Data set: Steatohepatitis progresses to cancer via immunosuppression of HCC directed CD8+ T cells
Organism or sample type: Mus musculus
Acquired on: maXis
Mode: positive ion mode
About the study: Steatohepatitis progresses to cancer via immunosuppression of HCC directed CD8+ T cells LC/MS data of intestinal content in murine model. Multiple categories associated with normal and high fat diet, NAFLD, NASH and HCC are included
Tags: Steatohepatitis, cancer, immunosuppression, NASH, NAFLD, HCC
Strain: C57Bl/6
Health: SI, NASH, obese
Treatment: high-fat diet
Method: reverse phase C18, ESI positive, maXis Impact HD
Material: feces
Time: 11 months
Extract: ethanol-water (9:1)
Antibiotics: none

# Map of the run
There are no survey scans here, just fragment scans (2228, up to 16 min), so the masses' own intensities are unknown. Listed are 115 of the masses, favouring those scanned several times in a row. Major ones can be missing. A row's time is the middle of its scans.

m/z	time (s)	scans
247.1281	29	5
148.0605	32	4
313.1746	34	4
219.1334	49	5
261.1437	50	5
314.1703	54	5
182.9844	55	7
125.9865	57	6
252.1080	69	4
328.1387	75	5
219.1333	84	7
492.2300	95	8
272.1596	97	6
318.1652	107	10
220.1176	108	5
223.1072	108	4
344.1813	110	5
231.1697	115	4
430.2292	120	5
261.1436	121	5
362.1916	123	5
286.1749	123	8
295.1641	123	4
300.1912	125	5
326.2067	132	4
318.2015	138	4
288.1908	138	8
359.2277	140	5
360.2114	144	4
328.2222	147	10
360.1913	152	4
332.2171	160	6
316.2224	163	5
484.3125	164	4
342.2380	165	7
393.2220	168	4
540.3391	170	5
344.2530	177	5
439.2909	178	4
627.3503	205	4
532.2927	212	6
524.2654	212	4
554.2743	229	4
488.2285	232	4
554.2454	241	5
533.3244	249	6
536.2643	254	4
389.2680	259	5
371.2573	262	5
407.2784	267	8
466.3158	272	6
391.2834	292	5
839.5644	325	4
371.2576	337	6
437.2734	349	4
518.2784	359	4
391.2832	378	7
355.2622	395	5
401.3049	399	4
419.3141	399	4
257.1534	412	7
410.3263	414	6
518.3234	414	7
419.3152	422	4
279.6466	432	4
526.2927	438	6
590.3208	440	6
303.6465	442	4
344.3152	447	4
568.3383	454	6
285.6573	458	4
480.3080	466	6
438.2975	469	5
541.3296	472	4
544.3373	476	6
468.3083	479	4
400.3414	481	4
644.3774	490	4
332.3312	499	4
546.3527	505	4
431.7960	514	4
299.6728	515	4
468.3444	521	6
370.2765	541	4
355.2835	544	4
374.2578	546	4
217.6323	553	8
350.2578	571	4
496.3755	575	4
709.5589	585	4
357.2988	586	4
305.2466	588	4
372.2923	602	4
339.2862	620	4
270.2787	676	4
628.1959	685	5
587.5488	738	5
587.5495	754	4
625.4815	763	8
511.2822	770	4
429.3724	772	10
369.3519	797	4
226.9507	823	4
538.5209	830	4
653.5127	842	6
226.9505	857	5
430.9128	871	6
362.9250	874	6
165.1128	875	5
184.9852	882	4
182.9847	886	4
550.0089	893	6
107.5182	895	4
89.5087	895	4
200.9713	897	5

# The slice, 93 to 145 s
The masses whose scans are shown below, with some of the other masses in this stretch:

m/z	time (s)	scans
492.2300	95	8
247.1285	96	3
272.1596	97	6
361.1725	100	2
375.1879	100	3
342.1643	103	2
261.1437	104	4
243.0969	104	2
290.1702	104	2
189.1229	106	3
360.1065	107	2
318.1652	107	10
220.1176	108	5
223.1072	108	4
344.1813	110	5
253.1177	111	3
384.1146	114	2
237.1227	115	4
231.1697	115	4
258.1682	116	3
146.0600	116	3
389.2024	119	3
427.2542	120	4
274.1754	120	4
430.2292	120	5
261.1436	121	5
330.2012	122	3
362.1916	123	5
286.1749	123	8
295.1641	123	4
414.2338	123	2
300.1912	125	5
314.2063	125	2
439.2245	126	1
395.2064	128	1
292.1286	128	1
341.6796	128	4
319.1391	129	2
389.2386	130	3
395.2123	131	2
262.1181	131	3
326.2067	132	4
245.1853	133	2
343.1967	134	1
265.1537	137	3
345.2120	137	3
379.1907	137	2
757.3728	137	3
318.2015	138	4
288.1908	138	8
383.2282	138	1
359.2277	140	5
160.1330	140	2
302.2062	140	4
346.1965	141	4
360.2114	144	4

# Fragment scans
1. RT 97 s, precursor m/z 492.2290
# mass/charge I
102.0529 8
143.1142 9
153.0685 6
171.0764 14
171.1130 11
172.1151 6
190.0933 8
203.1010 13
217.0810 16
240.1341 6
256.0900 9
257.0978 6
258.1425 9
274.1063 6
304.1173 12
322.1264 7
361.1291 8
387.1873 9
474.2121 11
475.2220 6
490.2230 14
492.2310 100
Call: Likely formula C19H33N5O10 ([M+H]+, ion C19H34N5O10+). (p = 0.92). Class: Polypeptides. A better scan would help confirm this.
Peak formulas, by exact mass:
  492.2310 C19H34N5O10+ (precursor)
  387.1873 C16H27N4O7+ (loss of C3H7NO3)
  304.1173 C16H18NO5+
  274.1063 C12H18O7+•
  257.0978 C7H17N2O8+
  256.0900 C5H14N5O7+
  240.1341 C11H18N3O3+
  217.0810 C6H11N5O4+•
  190.0933 C5H12N5O3+
  171.1130 C8H15N2O2+
  171.0764 C7H11N2O3+

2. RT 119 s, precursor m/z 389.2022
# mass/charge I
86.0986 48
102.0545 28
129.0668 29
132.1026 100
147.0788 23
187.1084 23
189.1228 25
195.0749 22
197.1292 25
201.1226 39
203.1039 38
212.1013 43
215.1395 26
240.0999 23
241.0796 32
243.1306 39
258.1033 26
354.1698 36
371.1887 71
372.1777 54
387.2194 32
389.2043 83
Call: Likely formula C16H28N4O7 ([M+H]+, ion C16H29N4O7+). (p = 0.97).
Peak formulas, by exact mass:
  389.2043 C16H29N4O7+ (precursor)
  372.1777 C16H26N3O7+ (loss of NH3)
  243.1306 C6H19N4O6+ (loss of C10H10O)
  240.0999 C12H16O5+•
  215.1395 C10H19N2O3+ (loss of C6H10N2O4)
  203.1039 C8H15N2O4+ (loss of C8H14N2O3)
  197.1292 C10H17N2O2+ (loss of C6H12N2O5)
  189.1228 C8H17N2O3+
  187.1084 C8H15N2O3+
  147.0788 C8H9N3+•
  132.1026 C6H14NO2+
  129.0668 C5H9N2O2+
  102.0545 C4H8NO2+

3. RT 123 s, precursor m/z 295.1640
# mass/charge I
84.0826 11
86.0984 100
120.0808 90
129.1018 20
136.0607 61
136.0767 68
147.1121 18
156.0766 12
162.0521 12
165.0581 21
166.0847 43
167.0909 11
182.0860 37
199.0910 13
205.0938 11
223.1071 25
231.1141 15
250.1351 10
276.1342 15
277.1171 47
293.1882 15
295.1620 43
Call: Ion formula probably C15H23N2O4+.

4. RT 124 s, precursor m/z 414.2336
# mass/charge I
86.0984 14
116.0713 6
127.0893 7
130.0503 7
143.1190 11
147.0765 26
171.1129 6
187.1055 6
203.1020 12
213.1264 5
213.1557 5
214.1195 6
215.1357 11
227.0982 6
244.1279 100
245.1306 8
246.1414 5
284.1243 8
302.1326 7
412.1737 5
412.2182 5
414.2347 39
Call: The ion is C18H32N5O6+. A better scan would help confirm this.

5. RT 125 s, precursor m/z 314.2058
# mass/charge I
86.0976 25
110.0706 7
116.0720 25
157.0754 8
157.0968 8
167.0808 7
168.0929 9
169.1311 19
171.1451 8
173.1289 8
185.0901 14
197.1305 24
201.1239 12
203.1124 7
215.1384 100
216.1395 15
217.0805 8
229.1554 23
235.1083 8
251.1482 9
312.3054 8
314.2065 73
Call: The ion is C15H28N3O4+. A better scan would help confirm this.

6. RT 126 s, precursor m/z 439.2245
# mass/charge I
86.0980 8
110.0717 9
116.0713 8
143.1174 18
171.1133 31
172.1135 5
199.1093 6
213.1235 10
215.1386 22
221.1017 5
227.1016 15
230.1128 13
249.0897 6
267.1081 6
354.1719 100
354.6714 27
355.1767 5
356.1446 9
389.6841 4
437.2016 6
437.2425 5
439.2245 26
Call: By mass alone: 171.1133 C8H15N2O2+, 116.0713 C5H10NO2+, 110.0717 C5H8N3+. No confident formula. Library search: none.

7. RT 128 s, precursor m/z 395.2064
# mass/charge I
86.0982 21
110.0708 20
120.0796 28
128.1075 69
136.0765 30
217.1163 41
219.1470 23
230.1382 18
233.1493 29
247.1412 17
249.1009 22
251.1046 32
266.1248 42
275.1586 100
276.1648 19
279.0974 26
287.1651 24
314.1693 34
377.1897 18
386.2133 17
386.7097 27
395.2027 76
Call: By mass alone: 136.0765 C8H10NO+, 128.1075 C7H14NO+, 110.0708 C5H8N3+. Possible markers: 136.0765 (tyrosine immonium), 110.0708 (histidine immonium). No confident formula. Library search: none.

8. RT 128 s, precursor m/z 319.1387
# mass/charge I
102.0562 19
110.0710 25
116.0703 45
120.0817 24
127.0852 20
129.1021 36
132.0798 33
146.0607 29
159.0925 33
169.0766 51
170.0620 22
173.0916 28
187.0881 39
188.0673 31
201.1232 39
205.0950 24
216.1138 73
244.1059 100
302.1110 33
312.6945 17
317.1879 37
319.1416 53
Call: Ion formula probably C15H19N4O4+. A better scan would help confirm this.

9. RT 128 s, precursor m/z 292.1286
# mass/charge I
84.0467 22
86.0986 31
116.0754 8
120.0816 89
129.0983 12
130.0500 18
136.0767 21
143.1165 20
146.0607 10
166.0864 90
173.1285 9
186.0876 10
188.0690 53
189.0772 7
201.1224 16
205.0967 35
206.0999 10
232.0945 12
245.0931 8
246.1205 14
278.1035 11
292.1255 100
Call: By mass alone: 173.1285 C8H17N2O2+, 130.0500 C5H8NO3+, 120.0816 C8H10N+. Possible markers: 120.0816 (phenylalanine immonium). No confident formula. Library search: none.

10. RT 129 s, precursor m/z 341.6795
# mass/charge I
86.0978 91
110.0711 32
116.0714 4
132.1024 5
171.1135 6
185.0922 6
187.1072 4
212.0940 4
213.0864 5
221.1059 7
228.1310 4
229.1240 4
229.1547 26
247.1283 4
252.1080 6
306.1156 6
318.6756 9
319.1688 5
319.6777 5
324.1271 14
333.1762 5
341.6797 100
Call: By mass alone: 110.0711 C5H8N3+. Possible markers: 110.0711 (histidine immonium). No confident formula. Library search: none.

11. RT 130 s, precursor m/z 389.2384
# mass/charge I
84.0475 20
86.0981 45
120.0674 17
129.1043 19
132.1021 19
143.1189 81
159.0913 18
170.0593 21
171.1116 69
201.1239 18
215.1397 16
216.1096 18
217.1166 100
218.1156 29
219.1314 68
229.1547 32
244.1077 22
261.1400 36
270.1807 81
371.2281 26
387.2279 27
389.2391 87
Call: The ion is C17H33N4O6+. A better scan would help confirm this.

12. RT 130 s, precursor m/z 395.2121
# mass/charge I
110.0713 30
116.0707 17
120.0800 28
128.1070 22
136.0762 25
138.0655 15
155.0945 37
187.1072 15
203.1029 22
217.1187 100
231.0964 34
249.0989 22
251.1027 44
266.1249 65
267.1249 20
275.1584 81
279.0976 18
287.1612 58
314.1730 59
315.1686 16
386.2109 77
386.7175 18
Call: By mass alone: 136.0762 C8H10NO+, 128.1070 C7H14NO+, 116.0707 C5H10NO2+, 110.0713 C5H8N3+. Possible markers: 136.0762 (tyrosine immonium), 110.0713 (histidine immonium). No confident formula. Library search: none.

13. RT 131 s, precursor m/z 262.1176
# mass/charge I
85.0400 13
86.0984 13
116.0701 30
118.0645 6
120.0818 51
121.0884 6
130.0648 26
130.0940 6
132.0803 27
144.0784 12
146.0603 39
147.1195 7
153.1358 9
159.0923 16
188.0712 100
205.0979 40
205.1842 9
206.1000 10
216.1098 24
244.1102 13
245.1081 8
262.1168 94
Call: By mass alone: 159.0923 C10H11N2+, 130.0648 C9H8N+, 85.0400 C3H5N2O+. Possible markers: 159.0923 (tryptophan immonium), 130.0648 (indole methylene). No confident formula. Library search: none.

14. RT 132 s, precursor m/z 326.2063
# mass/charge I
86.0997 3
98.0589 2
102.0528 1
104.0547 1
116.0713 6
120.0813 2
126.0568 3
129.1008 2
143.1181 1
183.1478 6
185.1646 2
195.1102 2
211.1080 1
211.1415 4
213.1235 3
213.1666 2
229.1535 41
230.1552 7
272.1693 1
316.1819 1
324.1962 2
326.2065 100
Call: The ion is C16H28N3O4+. A better scan would help confirm this.

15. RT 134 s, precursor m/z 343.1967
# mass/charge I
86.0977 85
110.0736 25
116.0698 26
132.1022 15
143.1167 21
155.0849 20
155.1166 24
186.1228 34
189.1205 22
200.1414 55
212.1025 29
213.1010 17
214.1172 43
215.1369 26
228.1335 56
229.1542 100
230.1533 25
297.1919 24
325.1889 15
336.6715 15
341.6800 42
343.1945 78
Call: Mass differences fit CH2O2 to 297.1919. By mass alone: 132.1022 C6H14NO2+. No confident formula. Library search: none.

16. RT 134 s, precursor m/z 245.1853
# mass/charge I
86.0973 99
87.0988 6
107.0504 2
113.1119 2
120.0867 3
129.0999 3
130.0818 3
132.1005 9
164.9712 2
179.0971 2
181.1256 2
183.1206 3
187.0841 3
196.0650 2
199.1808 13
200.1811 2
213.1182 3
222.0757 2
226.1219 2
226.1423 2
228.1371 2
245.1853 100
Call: Likely formula C12H24N2O3 ([M+H]+, ion C12H25N2O3+). (p = 0.84). Class: Carboxylic acids and derivatives. A better scan would help confirm this.
Peak formulas, by exact mass:
  245.1853 C12H25N2O3+ (precursor)
  199.1808 C11H23N2O+ (loss of CH2O2)
  86.0973 C5H12N+ (loss of C7H13NO3)
Structure candidates for C12H24N2O3 [M+H]+, most likely first:
  Leucylleucine, CC(C)CC(N)C(=O)NC(CC(C)C)C(=O)O, p=0.06
  H-Leu-Ile-OH, CCC(C)C(NC(=O)C(N)CC(C)C)C(=O)O, p=0.06
  none of these, p=0.88

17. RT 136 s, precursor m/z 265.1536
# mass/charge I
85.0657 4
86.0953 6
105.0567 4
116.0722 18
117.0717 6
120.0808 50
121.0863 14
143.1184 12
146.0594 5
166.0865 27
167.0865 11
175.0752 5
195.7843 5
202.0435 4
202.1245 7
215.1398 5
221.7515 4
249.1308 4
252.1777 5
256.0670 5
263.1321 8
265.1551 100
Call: Likely formula C14H20N2O3 ([M+H]+, ion C14H21N2O3+). (p = 0.72). Class: Carboxylic acids and derivatives. A better scan would help confirm this.
Peak formulas, by exact mass:
  265.1551 C14H21N2O3+ (precursor)
  215.1398 C10H19N2O3+ (loss of C4H2)
  175.0752 C11H11O2+ (loss of C3H10N2O)
  167.0865 C13H11+
  166.0865 C9H12NO2+ (loss of C5H9NO)
  146.0594 C9H8NO+ (loss of C5H13NO2)
  143.1184 C7H15N2O+ (loss of C7H6O2)
  120.0808 C8H10N+ (loss of C6H11NO3)
  85.0657 C5H9O+ (loss of C9H12N2O2)
Structure candidates for C14H20N2O3 [M+H]+, most likely first:
  2-(5-aminopentanoylamino)-3-phenylpropanoic acid, NCCCCC(=O)NC(Cc1ccccc1)C(=O)O, p=0.12
  2-(4-aminopentanoylamino)-3-phenylpropanoic acid, CC(N)CCC(=O)NC(Cc1ccccc1)C(=O)O, p=0.03
  Phenamide, CC(C)(N)CC(=O)NC(Cc1ccccc1)C(=O)O, p=0.03
  none of these, p=0.82

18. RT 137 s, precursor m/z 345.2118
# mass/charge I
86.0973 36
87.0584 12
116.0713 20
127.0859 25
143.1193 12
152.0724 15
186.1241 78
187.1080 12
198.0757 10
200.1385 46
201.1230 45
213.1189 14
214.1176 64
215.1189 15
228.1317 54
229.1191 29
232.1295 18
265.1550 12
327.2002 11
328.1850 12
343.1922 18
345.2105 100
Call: By mass alone: 116.0713 C5H10NO2+. No confident formula. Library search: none.

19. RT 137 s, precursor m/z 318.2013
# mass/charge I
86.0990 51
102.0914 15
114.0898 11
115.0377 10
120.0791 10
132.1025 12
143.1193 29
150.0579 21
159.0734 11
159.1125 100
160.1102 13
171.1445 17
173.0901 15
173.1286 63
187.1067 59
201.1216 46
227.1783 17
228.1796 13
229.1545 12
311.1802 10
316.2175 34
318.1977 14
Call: The ion is C14H28N3O5+. A better scan would help confirm this.

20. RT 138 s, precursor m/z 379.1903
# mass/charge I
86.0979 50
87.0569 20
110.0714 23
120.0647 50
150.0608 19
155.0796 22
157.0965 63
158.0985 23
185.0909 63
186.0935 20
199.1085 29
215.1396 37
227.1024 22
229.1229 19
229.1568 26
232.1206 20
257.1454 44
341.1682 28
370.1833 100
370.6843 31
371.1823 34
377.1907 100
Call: By mass alone: 110.0714 C5H8N3+. Possible markers: 110.0714 (histidine immonium). No confident formula. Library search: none.

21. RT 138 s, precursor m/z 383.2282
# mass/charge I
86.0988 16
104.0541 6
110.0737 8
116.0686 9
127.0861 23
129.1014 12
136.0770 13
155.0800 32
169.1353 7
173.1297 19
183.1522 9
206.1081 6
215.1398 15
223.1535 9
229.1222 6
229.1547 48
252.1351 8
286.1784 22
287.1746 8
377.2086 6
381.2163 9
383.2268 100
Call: No confident formula. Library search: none.

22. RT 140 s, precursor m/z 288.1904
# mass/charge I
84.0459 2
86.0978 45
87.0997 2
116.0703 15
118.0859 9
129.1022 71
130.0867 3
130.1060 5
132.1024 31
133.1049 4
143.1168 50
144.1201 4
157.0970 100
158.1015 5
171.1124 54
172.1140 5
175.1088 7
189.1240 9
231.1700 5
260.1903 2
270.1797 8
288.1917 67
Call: Likely formula C13H25N3O4 ([M+H]+, ion C13H26N3O4+). (p = 1.00). Class: Carboxylic acids and derivatives.
Peak formulas, by exact mass:
  288.1917 C13H26N3O4+ (precursor)
  231.1700 C11H23N2O3+ (loss of C2H3NO)
  189.1240 C8H17N2O3+ (loss of C5H9NO)
  175.1088 C7H15N2O3+ (loss of C6H11NO)
  171.1124 C8H15N2O2+ (loss of C5H11NO2)
  157.0970 C7H13N2O2+ (loss of C6H13NO2)
  132.1024 C6H14NO2+ (loss of C7H12N2O2)
  129.1022 C6H13N2O+ (loss of C7H13NO3)
  118.0859 C5H12NO2+ (loss of C8H14N2O2)
  116.0703 C5H10NO2+ (loss of C8H16N2O2)
Structure candidates for C13H25N3O4 [M+H]+, most likely first:
  Gly-Val-Leu, CC(C)CC(NC(=O)C(NC(=O)CN)C(C)C)C(=O)O, p=0.16
  Gly-Leu-Val, CC(C)CC(NC(=O)CN)C(=O)NC(C(=O)O)C(C)C, p=0.11
  Gly-Val-Ile, CCC(C)C(NC(=O)C(NC(=O)CN)C(C)C)C(=O)O, p=0.09
  Gly-Ile-Val, CCC(C)C(NC(=O)CN)C(=O)NC(C(=O)O)C(C)C, p=0.07
  none of these, p=0.57

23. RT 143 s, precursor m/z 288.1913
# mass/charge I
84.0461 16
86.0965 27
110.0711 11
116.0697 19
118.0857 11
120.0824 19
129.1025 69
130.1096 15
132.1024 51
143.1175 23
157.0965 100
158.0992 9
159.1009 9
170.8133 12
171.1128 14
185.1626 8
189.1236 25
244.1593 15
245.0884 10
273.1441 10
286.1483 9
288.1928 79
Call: Likely formula C13H25N3O4 ([M+H]+, ion C13H26N3O4+). (p = 0.92).
Peak formulas, by exact mass:
  288.1928 C13H26N3O4+ (precursor)
  189.1236 C8H17N2O3+ (loss of C5H9NO)
  171.1128 C8H15N2O2+ (loss of C5H11NO2)
  157.0965 C7H13N2O2+ (loss of C6H13NO2)
  143.1175 C7H15N2O+ (loss of C6H11NO3)
  132.1024 C6H14NO2+ (loss of C7H12N2O2)
  129.1025 C6H13N2O+ (loss of C7H13NO3)
  118.0857 C5H12NO2+ (loss of C8H14N2O2)
  110.0711 C5H8N3+ (loss of C8H18O4)
  86.0965 C5H12N+
Structure candidates for C13H25N3O4 [M+H]+, most likely first:
  Gly-Val-Leu, CC(C)CC(NC(=O)C(NC(=O)CN)C(C)C)C(=O)O, p=0.16
  Gly-Leu-Val, CC(C)CC(NC(=O)CN)C(=O)NC(C(=O)O)C(C)C, p=0.11
  Gly-Val-Ile, CCC(C)C(NC(=O)C(NC(=O)CN)C(C)C)C(=O)O, p=0.09
  Gly-Ile-Val, CCC(C)C(NC(=O)CN)C(=O)NC(C(=O)O)C(C)C, p=0.07
  none of these, p=0.57

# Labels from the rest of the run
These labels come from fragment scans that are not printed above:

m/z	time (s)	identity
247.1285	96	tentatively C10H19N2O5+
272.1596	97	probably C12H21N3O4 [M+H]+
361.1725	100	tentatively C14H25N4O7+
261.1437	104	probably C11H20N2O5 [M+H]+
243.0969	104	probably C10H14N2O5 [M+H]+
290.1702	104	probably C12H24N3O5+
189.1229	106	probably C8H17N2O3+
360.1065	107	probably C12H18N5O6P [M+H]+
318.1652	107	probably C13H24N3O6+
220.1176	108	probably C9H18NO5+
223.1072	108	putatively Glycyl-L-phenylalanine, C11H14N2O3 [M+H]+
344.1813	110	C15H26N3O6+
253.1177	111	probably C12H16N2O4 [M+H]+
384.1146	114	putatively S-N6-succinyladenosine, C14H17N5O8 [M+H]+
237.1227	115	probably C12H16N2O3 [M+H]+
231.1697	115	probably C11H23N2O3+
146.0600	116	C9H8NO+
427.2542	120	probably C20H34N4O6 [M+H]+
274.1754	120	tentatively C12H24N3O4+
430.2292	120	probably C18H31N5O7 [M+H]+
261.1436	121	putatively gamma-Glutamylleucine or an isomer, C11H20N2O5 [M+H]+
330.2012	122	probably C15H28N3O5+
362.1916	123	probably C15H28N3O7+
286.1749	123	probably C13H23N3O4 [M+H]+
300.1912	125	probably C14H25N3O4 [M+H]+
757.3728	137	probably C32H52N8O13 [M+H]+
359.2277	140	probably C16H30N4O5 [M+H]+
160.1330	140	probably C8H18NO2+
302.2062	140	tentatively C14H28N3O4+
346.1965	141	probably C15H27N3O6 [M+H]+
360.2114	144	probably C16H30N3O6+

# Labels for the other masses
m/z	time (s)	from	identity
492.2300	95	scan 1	probably C19H33N5O10 [M+H]+
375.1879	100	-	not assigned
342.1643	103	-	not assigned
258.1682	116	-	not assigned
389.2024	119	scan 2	probably C16H28N4O7 [M+H]+
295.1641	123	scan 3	tentatively C15H23N2O4+
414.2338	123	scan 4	probably C18H32N5O6+
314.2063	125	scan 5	probably C15H28N3O4+
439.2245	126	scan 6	not assigned
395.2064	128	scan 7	not assigned
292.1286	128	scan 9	not assigned
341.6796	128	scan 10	not assigned
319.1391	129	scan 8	tentatively C15H19N4O4+
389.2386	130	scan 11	probably C17H33N4O6+
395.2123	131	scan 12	not assigned
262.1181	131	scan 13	not assigned
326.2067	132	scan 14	probably C16H28N3O4+
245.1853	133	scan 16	probably C12H24N2O3 [M+H]+
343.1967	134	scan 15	not assigned
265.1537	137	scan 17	probably C14H20N2O3 [M+H]+
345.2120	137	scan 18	not assigned
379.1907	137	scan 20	not assigned
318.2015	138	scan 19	probably C14H28N3O5+
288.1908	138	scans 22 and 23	probably C13H25N3O4 [M+H]+
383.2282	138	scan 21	not assigned